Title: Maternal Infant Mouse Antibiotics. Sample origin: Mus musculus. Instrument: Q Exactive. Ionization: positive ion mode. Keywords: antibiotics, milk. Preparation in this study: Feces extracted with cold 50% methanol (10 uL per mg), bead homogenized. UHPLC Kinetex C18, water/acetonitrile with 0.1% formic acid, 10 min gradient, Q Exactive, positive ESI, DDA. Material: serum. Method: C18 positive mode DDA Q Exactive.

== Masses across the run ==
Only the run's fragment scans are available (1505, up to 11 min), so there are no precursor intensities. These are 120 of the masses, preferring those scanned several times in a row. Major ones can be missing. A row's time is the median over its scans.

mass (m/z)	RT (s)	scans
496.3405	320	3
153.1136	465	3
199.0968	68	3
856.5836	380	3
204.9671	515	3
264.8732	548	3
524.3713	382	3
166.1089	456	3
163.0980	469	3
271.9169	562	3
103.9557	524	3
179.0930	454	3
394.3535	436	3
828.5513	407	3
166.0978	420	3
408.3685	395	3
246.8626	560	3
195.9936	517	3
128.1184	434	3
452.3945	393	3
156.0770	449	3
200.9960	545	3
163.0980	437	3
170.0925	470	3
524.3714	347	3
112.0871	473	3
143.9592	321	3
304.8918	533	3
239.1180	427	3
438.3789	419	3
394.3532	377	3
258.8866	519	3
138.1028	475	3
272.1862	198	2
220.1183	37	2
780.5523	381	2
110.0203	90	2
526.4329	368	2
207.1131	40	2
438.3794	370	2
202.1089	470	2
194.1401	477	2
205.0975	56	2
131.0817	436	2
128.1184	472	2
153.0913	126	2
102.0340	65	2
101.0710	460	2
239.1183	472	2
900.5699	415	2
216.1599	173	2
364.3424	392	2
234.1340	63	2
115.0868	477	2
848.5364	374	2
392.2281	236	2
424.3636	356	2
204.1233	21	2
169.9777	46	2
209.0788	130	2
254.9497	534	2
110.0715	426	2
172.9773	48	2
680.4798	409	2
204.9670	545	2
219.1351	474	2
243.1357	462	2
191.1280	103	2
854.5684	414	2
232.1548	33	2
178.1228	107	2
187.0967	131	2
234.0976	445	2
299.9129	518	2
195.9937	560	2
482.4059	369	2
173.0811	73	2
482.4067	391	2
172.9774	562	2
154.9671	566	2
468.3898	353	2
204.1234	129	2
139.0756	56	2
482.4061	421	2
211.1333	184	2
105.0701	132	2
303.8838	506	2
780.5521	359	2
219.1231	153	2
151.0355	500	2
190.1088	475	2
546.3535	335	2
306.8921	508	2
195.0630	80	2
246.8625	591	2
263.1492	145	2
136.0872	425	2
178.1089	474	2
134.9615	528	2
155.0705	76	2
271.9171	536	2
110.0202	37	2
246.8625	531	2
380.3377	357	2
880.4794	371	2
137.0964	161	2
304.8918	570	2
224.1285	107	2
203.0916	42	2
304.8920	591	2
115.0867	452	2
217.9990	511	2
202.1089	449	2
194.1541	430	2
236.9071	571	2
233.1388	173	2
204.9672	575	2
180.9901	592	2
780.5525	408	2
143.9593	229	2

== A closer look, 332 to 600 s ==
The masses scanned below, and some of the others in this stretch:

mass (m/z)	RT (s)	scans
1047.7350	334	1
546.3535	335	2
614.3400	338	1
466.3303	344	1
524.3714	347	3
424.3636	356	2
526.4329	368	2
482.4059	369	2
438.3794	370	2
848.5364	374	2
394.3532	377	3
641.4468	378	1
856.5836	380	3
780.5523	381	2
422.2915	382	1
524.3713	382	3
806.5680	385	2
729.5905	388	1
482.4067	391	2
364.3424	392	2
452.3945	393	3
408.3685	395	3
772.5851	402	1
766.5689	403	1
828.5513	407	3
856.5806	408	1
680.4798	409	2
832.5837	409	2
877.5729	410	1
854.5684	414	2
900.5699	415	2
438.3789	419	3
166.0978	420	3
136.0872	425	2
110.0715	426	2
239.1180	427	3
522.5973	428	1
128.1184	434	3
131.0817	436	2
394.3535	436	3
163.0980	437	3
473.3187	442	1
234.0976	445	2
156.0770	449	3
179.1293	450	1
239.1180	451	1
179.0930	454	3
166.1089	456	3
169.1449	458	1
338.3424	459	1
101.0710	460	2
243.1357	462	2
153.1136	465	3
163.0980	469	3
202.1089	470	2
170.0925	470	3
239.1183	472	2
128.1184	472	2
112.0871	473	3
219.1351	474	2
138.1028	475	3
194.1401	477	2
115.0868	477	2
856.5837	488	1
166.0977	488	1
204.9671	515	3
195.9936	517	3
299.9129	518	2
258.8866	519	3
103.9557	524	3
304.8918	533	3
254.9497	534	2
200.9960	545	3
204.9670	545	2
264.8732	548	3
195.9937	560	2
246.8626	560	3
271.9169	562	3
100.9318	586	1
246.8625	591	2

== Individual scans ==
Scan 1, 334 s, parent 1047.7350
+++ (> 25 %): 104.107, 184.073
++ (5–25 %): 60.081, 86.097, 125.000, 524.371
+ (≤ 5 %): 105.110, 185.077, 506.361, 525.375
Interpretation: The ion is C52H109N2O14P2+.
Fragment ions: 60.081 C3H10N+; 86.097 C5H12N+; 104.107 C5H14NO+; 125.000 C2H6O4P+; 184.073 C5H15NO4P+

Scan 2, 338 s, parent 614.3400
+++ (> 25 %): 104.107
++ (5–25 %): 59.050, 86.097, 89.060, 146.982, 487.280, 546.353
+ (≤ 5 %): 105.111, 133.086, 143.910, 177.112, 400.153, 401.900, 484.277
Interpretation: Low-mass fragments fit 104.107 C5H14NO+, 89.060 C4H9O2+, 86.097 C5H12N+, 59.050 C3H7O+. Possible markers: 104.107 (choline), 86.097 (leucine or isoleucine immonium).

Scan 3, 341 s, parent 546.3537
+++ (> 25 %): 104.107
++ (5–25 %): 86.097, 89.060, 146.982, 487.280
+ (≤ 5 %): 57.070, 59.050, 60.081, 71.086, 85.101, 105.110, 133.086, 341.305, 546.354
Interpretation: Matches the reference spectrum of LPC 18:0: C26H54NO7P, ion [M+Na]+. The spectrum gives chain length, not branching or attachment site. Belongs to lysophosphatidylcholine.
Fragment ions: 57.070 C4H9+; 60.081 C3H10N+; 71.086 C5H11+; 85.101 C6H13+; 86.097 C5H12N+; 104.107 C5H14NO+; 146.982 C2H5NaO4P+; 341.305 C21H41O3+; 487.280 C23H45NaO7P+ (loss of C3H9N); 546.354 C26H54NNaO7P+ (precursor)

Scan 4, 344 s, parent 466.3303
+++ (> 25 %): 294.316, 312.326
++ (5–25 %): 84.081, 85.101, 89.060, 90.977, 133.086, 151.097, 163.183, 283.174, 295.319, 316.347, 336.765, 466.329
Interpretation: Likely formula C23H48NO6P ([M+H]+, ion C23H49NO6P+). This scan alone may not settle the call.
Possible structures for C23H48NO6P [M+H]+ (probability): 4% CCCCCCCCC=CCCCCCCCCC(CN)OP(=O)(O)OCC(O)CO; 3% CCCCCCCCC=CCCCCCCCCNCCOP(=O)(O)OCC(O)CO (in silico); 93% none of these
Fragment ions: 84.081 C5H10N+; 85.101 C6H13+; 294.316 C20H40N+; 312.326 C20H42NO+; 466.329 C23H49NO6P+ (precursor)

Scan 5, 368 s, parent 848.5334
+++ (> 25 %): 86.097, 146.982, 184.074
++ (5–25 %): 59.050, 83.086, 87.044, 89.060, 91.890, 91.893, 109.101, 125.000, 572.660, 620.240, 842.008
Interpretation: Low-mass fragments fit 109.101 C8H13+, 89.060 C4H9O2+, 87.044 C4H7O2+, 86.097 C5H12N+, 83.086 C6H11+, 59.050 C3H7O+.

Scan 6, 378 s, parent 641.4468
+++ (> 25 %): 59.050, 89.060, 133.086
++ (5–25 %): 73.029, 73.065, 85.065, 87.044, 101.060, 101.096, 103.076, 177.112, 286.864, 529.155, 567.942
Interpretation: Tentative composition C32H65O12+.
Fragment ions: 59.050 C3H7O+; 73.029 C3H5O2+; 73.065 C4H9O+; 85.065 C5H9O+; 87.044 C4H7O2+; 89.060 C4H9O2+; 101.060 C5H9O2+; 101.096 C6H13O+; 103.076 C5H11O2+; 133.086 C6H13O3+; 177.112 C8H17O4+

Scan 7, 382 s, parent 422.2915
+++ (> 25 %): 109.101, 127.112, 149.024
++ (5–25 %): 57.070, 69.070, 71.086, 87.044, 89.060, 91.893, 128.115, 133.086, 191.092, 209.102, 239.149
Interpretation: The ion is C24H40NO5+.
Possible structures for C24H36O5 [M+NH4]+ (probability): 11% CCCCC(CC)COC(=O)c1ccccc1C(=O)OCC(CC)CCC(C)=O (in silico); 89% none of these
Fragment ions: 57.070 C4H9+; 69.070 C5H9+; 71.086 C5H11+; 87.044 C4H7O2+; 109.101 C8H13+; 127.112 C8H15O+; 149.024 C8H5O3+; 191.092 C8H15O5+

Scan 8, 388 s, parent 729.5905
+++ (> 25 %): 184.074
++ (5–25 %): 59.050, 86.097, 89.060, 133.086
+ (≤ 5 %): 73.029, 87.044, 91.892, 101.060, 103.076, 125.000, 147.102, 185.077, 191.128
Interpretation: sphingomyelin; SM 36:2;O2; C41H81N2O6P; [M+H]+. Only the total of carbons and double bonds is known.
Fragment ions: 59.050 C3H7O+; 86.097 C5H12N+; 125.000 C2H6O4P+; 184.074 C5H15NO4P+

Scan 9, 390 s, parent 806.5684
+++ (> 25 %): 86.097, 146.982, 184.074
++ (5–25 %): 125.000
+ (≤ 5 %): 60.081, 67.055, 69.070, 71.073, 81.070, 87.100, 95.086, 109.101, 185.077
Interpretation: Lipid PC 38:6 (C46H80NO8P, [M+H]+); chains and positions are not fixed.
Fragment ions: 86.097 C5H12N+; 125.000 C2H6O4P+; 184.074 C5H15NO4P+

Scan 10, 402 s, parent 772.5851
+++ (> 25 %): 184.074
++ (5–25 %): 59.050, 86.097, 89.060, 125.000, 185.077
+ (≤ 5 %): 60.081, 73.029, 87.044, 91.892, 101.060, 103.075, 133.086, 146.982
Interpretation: Likely formula C43H82NO8P ([M+H]+, ion C43H83NO8P+). Likely class: Glycerophospholipids.
Fragment ions: 59.050 C3H7O+; 86.097 C5H12N+; 125.000 C2H6O4P+; 184.074 C5H15NO4P+

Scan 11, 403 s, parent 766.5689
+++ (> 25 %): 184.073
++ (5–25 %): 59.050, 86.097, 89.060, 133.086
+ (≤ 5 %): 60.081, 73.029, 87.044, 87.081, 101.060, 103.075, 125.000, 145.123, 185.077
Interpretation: Low-mass fragments fit 133.086 C6H13O3+, 89.060 C4H9O2+, 86.097 C5H12N+, 59.050 C3H7O+.

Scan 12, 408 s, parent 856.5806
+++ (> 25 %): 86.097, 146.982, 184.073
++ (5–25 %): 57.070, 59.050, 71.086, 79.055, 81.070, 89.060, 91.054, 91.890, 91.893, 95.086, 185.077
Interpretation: The ion is C48H84NNaO8P+. Likely class: Glycerophospholipids.
Fragment ions: 57.070 C4H9+; 59.050 C3H7O+; 71.086 C5H11+; 79.055 C6H7+; 81.070 C6H9+; 86.097 C5H12N+; 91.054 C7H7+; 95.086 C7H11+; 146.982 C2H5NaO4P+

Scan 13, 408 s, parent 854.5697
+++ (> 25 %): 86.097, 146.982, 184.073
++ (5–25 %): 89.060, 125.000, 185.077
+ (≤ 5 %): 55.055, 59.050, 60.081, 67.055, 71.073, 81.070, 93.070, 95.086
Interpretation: Lipid PC 42:10 (C50H80NO8P, [M+H]+); chains and positions are not fixed.
Fragment ions: 81.070 C6H9+; 86.097 C5H12N+; 125.000 C2H6O4P+; 184.073 C5H15NO4P+

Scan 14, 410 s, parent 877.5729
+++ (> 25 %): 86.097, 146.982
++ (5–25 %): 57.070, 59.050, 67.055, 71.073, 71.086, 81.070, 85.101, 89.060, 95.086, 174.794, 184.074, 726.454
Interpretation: Low-mass fragments fit 95.086 C7H11+, 89.060 C4H9O2+, 86.097 C5H12N+, 85.101 C6H13+, 81.070 C6H9+, 71.086 C5H11+, 67.055 C5H7+, 57.070 C4H9+. Possible markers: 89.060 (polyethylene glycol unit).

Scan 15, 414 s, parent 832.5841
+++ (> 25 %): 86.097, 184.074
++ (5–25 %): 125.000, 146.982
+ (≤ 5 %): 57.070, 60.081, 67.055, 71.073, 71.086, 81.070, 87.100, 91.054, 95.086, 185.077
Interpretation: Lipid PC 40:7 (C48H82NO8P, [M+H]+); chains and positions are not fixed.
Fragment ions: 86.097 C5H12N+; 125.000 C2H6O4P+; 184.074 C5H15NO4P+

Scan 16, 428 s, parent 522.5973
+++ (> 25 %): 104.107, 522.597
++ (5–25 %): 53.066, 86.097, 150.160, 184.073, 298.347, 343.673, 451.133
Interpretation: Low-mass fragments fit 104.107 C5H14NO+, 86.097 C5H12N+. Possible markers: 104.107 (choline).

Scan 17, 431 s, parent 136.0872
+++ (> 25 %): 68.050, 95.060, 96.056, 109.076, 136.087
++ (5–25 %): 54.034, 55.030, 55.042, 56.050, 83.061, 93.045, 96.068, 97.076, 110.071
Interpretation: The ion is C7H10N3+.
Fragment ions: 54.034 C3H4N+ (loss of C4H6N2); 55.030 C2H3N2+ (loss of C5H7N); 56.050 C3H6N+ (loss of C4H4N2); 68.050 C4H6N+ (loss of C3H4N2); 83.061 C4H7N2+ (loss of C3H3N); 93.045 C5H5N2+ (loss of C2H5N); 95.060 C5H7N2+ (loss of C2H3N); 96.056 C4H6N3+ (loss of C3H4); 97.076 C5H9N2+ (loss of C2HN); 109.076 C6H9N2+ (loss of HCN); 110.071 C5H8N3+ (loss of C2H2); 136.087 C7H10N3+ (precursor)

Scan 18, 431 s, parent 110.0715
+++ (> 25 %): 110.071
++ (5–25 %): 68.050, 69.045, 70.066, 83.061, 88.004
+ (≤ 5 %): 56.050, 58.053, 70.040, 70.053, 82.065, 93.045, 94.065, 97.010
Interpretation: Level 3: related to the [M+H]+ ion of Betazole, NCCc1cc[nH]n1, with -H2 (-2.0157 Da). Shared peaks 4, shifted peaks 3. Formula C5H7N3, [M+H]+. The link is tentative.
Fragment ions: 68.050 C4H6N+ (loss of CH2N2); 69.045 C3H5N2+ (loss of C2H3N); 70.066 C4H8N+ (loss of CN2); 83.061 C4H7N2+ (loss of HCN); 93.045 C5H5N2+ (loss of NH3); 110.071 C5H8N3+ (precursor)

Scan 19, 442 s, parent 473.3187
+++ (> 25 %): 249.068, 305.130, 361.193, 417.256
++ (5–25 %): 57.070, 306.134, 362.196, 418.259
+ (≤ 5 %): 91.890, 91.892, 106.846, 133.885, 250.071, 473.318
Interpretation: Likely formula C29H45O3P ([M+H]+, ion C29H46O3P+). Likely class: Benzene and substituted derivatives.
Possible structures for C29H45O3P [M+H]+ (probability): 25% CC(C)(C)c1ccc(OP(C)(=O)Oc2ccc(C(C)(C)C)cc2C(C)(C)C)c(C(C)(C)C)c1; 14% bis(2,4-ditert-butylphenyl) methyl phosphite, COP(Oc1ccc(C(C)(C)C)cc1C(C)(C)C)Oc1ccc(C(C)(C)C)cc1C(C)(C)C; 11% Cc1cc(C(C)(C)C)c(OP(O)Oc2ccc(C(C)(C)C)cc2C(C)(C)C)c(C(C)(C)C)c1; 50% none of these
Fragment ions: 57.070 C4H9+; 249.068 C13H14O3P+; 305.130 C17H22O3P+; 361.193 C21H30O3P+; 417.256 C25H38O3P+ (loss of C4H8); 473.318 C29H46O3P+ (precursor)

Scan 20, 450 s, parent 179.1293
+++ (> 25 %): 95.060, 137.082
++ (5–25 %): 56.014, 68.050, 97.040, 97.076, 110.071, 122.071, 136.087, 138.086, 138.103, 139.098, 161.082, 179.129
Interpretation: The ion is C9H15N4+.
Fragment ions: 68.050 C4H6N+; 95.060 C5H7N2+ (loss of C4H8N2); 97.076 C5H9N2+ (loss of C4H6N2); 110.071 C5H8N3+ (loss of C4H7N); 122.071 C6H8N3+ (loss of C3H7N); 136.087 C7H10N3+ (loss of C2H5N); 137.082 C6H9N4+ (loss of C3H6); 138.103 C7H12N3+ (loss of C2H3N); 139.098 C6H11N4+ (loss of C3H4); 179.129 C9H15N4+ (precursor)

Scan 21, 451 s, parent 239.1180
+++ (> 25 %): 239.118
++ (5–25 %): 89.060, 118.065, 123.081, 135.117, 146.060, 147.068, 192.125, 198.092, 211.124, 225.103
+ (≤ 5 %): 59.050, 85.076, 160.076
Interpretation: Tentative composition C15H15N2O+.
Fragment ions: 59.050 C3H7O+; 85.076 C4H9N2+; 118.065 C8H8N+; 123.081 C8H11O+; 146.060 C9H8NO+ (loss of C6H7N); 147.068 C9H9NO+•; 160.076 C10H10NO+ (loss of C5H5N); 198.092 C13H12NO+ (loss of C2H3N); 211.124 C14H15N2+ (loss of CO); 225.103 C14H13N2O+ (loss of CH2); 239.118 C15H15N2O+ (precursor)

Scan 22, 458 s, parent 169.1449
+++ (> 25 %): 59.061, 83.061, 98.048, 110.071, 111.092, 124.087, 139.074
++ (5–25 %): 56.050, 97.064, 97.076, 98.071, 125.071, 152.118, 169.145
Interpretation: The ion is C8H17N4+.
Fragment ions: 56.050 C3H6N+; 59.061 C2H7N2+; 83.061 C4H7N2+ (loss of C4H10N2); 97.076 C5H9N2+ (loss of C3H8N2); 98.071 C4H8N3+ (loss of C4H9N); 110.071 C5H8N3+ (loss of C3H9N); 111.092 C6H11N2+ (loss of C2H6N2); 124.087 C6H10N3+ (loss of C2H7N); 152.118 C8H14N3+ (loss of NH3); 169.145 C8H17N4+ (precursor)

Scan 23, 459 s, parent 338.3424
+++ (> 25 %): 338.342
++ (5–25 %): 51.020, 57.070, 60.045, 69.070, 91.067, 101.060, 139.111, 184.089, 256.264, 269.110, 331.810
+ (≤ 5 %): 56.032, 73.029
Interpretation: Tentative composition C22H44NO+.
Possible structures for C22H43NO [M+H]+ (probability): 16% N-cyclohexylhexadecanamide, CCCCCCCCCCCCCCCC(=O)NC1CCCCC1; 84% none of these
Fragment ions: 57.070 C4H9+; 60.045 C2H6NO+; 69.070 C5H9+; 139.111 C9H15O+; 256.264 C16H34NO+ (loss of C6H10); 338.342 C22H44NO+ (precursor)

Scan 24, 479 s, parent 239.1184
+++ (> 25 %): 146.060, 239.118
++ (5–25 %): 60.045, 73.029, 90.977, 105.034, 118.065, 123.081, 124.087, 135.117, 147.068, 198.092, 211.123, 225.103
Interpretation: Tentative composition C15H15N2O+.
Fragment ions: 60.045 C2H6NO+; 105.034 C7H5O+; 118.065 C8H8N+; 123.081 C8H11O+; 146.060 C9H8NO+ (loss of C6H7N); 147.068 C9H9NO+•; 198.092 C13H12NO+ (loss of C2H3N); 211.123 C14H15N2+ (loss of CO); 225.103 C14H13N2O+ (loss of CH2); 239.118 C15H15N2O+ (precursor)

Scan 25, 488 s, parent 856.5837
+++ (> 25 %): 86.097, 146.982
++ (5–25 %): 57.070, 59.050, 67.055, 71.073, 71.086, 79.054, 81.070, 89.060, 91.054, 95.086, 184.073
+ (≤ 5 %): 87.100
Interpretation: Lipid PC 40:6 (C48H84NO8P, [M+Na]+); chains and positions are not fixed.
Fragment ions: 57.070 C4H9+; 59.050 C3H7O+; 67.055 C5H7+; 71.086 C5H11+; 79.054 C6H7+; 81.070 C6H9+; 86.097 C5H12N+; 91.054 C7H7+; 95.086 C7H11+; 146.982 C2H5NaO4P+

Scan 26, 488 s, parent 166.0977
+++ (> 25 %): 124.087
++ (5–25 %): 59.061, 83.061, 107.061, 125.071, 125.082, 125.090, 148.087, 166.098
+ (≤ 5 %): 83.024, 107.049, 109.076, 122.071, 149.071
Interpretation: The ion is C8H12N3O+.
Fragment ions: 59.061 C2H7N2+; 83.061 C4H7N2+ (loss of C4H5NO); 107.061 C6H7N2+ (loss of C2H5NO); 124.087 C6H10N3+ (loss of C2H2O); 125.071 C6H9N2O+ (loss of C2H3N); 148.087 C8H10N3+ (loss of H2O); 166.098 C8H12N3O+ (precursor)

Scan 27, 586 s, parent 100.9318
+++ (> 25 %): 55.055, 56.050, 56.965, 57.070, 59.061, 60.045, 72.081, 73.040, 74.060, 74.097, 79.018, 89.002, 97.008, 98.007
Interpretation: Not annotated.

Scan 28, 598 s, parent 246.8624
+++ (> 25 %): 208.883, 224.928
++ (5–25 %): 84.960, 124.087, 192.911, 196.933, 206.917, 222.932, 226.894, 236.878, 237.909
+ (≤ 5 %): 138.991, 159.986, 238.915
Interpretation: Reads as inorganic or metal-containing ion.

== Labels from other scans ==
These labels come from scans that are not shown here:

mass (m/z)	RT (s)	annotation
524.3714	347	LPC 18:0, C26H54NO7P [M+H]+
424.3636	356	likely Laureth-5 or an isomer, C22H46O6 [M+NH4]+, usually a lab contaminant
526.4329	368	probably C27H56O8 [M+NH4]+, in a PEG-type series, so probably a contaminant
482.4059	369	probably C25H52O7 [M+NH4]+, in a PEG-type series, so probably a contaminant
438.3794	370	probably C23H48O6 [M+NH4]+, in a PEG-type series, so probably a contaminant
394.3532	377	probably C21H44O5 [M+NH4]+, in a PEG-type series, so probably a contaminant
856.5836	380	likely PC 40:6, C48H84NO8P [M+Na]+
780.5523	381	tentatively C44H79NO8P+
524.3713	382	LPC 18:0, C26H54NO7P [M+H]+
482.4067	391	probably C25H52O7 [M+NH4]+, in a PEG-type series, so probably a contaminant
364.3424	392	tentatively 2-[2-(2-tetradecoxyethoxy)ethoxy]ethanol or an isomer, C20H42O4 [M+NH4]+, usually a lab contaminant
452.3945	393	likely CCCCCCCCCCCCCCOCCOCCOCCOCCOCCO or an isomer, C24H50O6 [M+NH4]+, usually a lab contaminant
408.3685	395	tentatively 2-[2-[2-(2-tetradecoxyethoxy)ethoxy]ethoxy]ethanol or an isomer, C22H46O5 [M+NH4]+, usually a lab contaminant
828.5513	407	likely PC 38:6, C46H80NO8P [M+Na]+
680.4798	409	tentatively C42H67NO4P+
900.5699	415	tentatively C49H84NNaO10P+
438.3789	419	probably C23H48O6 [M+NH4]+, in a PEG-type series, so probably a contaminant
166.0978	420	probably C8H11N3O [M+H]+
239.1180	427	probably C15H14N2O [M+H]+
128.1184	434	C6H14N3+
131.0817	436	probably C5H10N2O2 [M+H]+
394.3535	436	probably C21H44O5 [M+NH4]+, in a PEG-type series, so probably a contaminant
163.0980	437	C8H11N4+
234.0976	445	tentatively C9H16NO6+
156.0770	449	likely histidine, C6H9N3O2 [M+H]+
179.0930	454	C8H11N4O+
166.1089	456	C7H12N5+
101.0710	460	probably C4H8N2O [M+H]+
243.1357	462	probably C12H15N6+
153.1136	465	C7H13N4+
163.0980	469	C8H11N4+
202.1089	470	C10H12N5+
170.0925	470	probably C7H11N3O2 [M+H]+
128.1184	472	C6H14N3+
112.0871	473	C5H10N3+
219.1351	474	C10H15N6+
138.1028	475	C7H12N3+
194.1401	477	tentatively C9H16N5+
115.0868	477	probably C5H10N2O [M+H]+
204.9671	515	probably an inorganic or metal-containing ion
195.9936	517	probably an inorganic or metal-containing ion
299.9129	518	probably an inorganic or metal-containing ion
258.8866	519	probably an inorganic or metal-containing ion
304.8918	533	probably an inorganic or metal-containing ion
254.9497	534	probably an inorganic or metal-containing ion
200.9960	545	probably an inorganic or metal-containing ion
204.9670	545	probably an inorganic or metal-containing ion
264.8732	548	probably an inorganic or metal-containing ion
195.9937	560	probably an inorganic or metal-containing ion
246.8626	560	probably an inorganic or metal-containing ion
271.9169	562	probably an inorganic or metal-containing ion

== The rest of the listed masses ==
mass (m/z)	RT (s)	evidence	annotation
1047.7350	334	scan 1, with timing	probably [2M+H]+ of the molecule that gives 546.3535 (putatively LPC 18:0)
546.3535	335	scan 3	putatively LPC 18:0, C26H54NO7P [M+Na]+
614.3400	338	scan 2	unassigned
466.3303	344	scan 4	probably C23H48NO6P [M+H]+
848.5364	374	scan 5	unassigned
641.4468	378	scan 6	tentatively C32H65O12+
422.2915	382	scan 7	C24H40NO5+
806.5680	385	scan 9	PC 38:6, C46H80NO8P [M+H]+
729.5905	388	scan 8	SM 36:2;O2, C41H81N2O6P [M+H]+
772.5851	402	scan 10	probably C43H82NO8P [M+H]+
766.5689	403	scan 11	unassigned
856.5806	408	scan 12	C48H84NNaO8P+
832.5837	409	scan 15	PC 40:7, C48H82NO8P [M+H]+
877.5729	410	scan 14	unassigned
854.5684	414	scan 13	PC 42:10, C50H80NO8P [M+H]+
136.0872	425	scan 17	C7H10N3+
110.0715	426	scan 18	probably C5H7N3 [M+H]+
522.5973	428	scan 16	unassigned
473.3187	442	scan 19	probably C29H45O3P [M+H]+
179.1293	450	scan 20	C9H15N4+
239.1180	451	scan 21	tentatively C15H15N2O+
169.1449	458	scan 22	C8H17N4+
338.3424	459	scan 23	tentatively C22H44NO+
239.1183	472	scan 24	tentatively C15H15N2O+
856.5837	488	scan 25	PC 40:6, C48H84NO8P [M+Na]+
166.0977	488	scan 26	C8H12N3O+
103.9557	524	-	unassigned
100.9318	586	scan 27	unassigned
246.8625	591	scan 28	probably an inorganic or metal-containing ion

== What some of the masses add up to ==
- At 335 s, 2 masses probably come from one molecule, putatively LPC 18:0 (C26H54NO7P): 546.3535 [M+Na]+ and 1047.7350 [2M+H]+.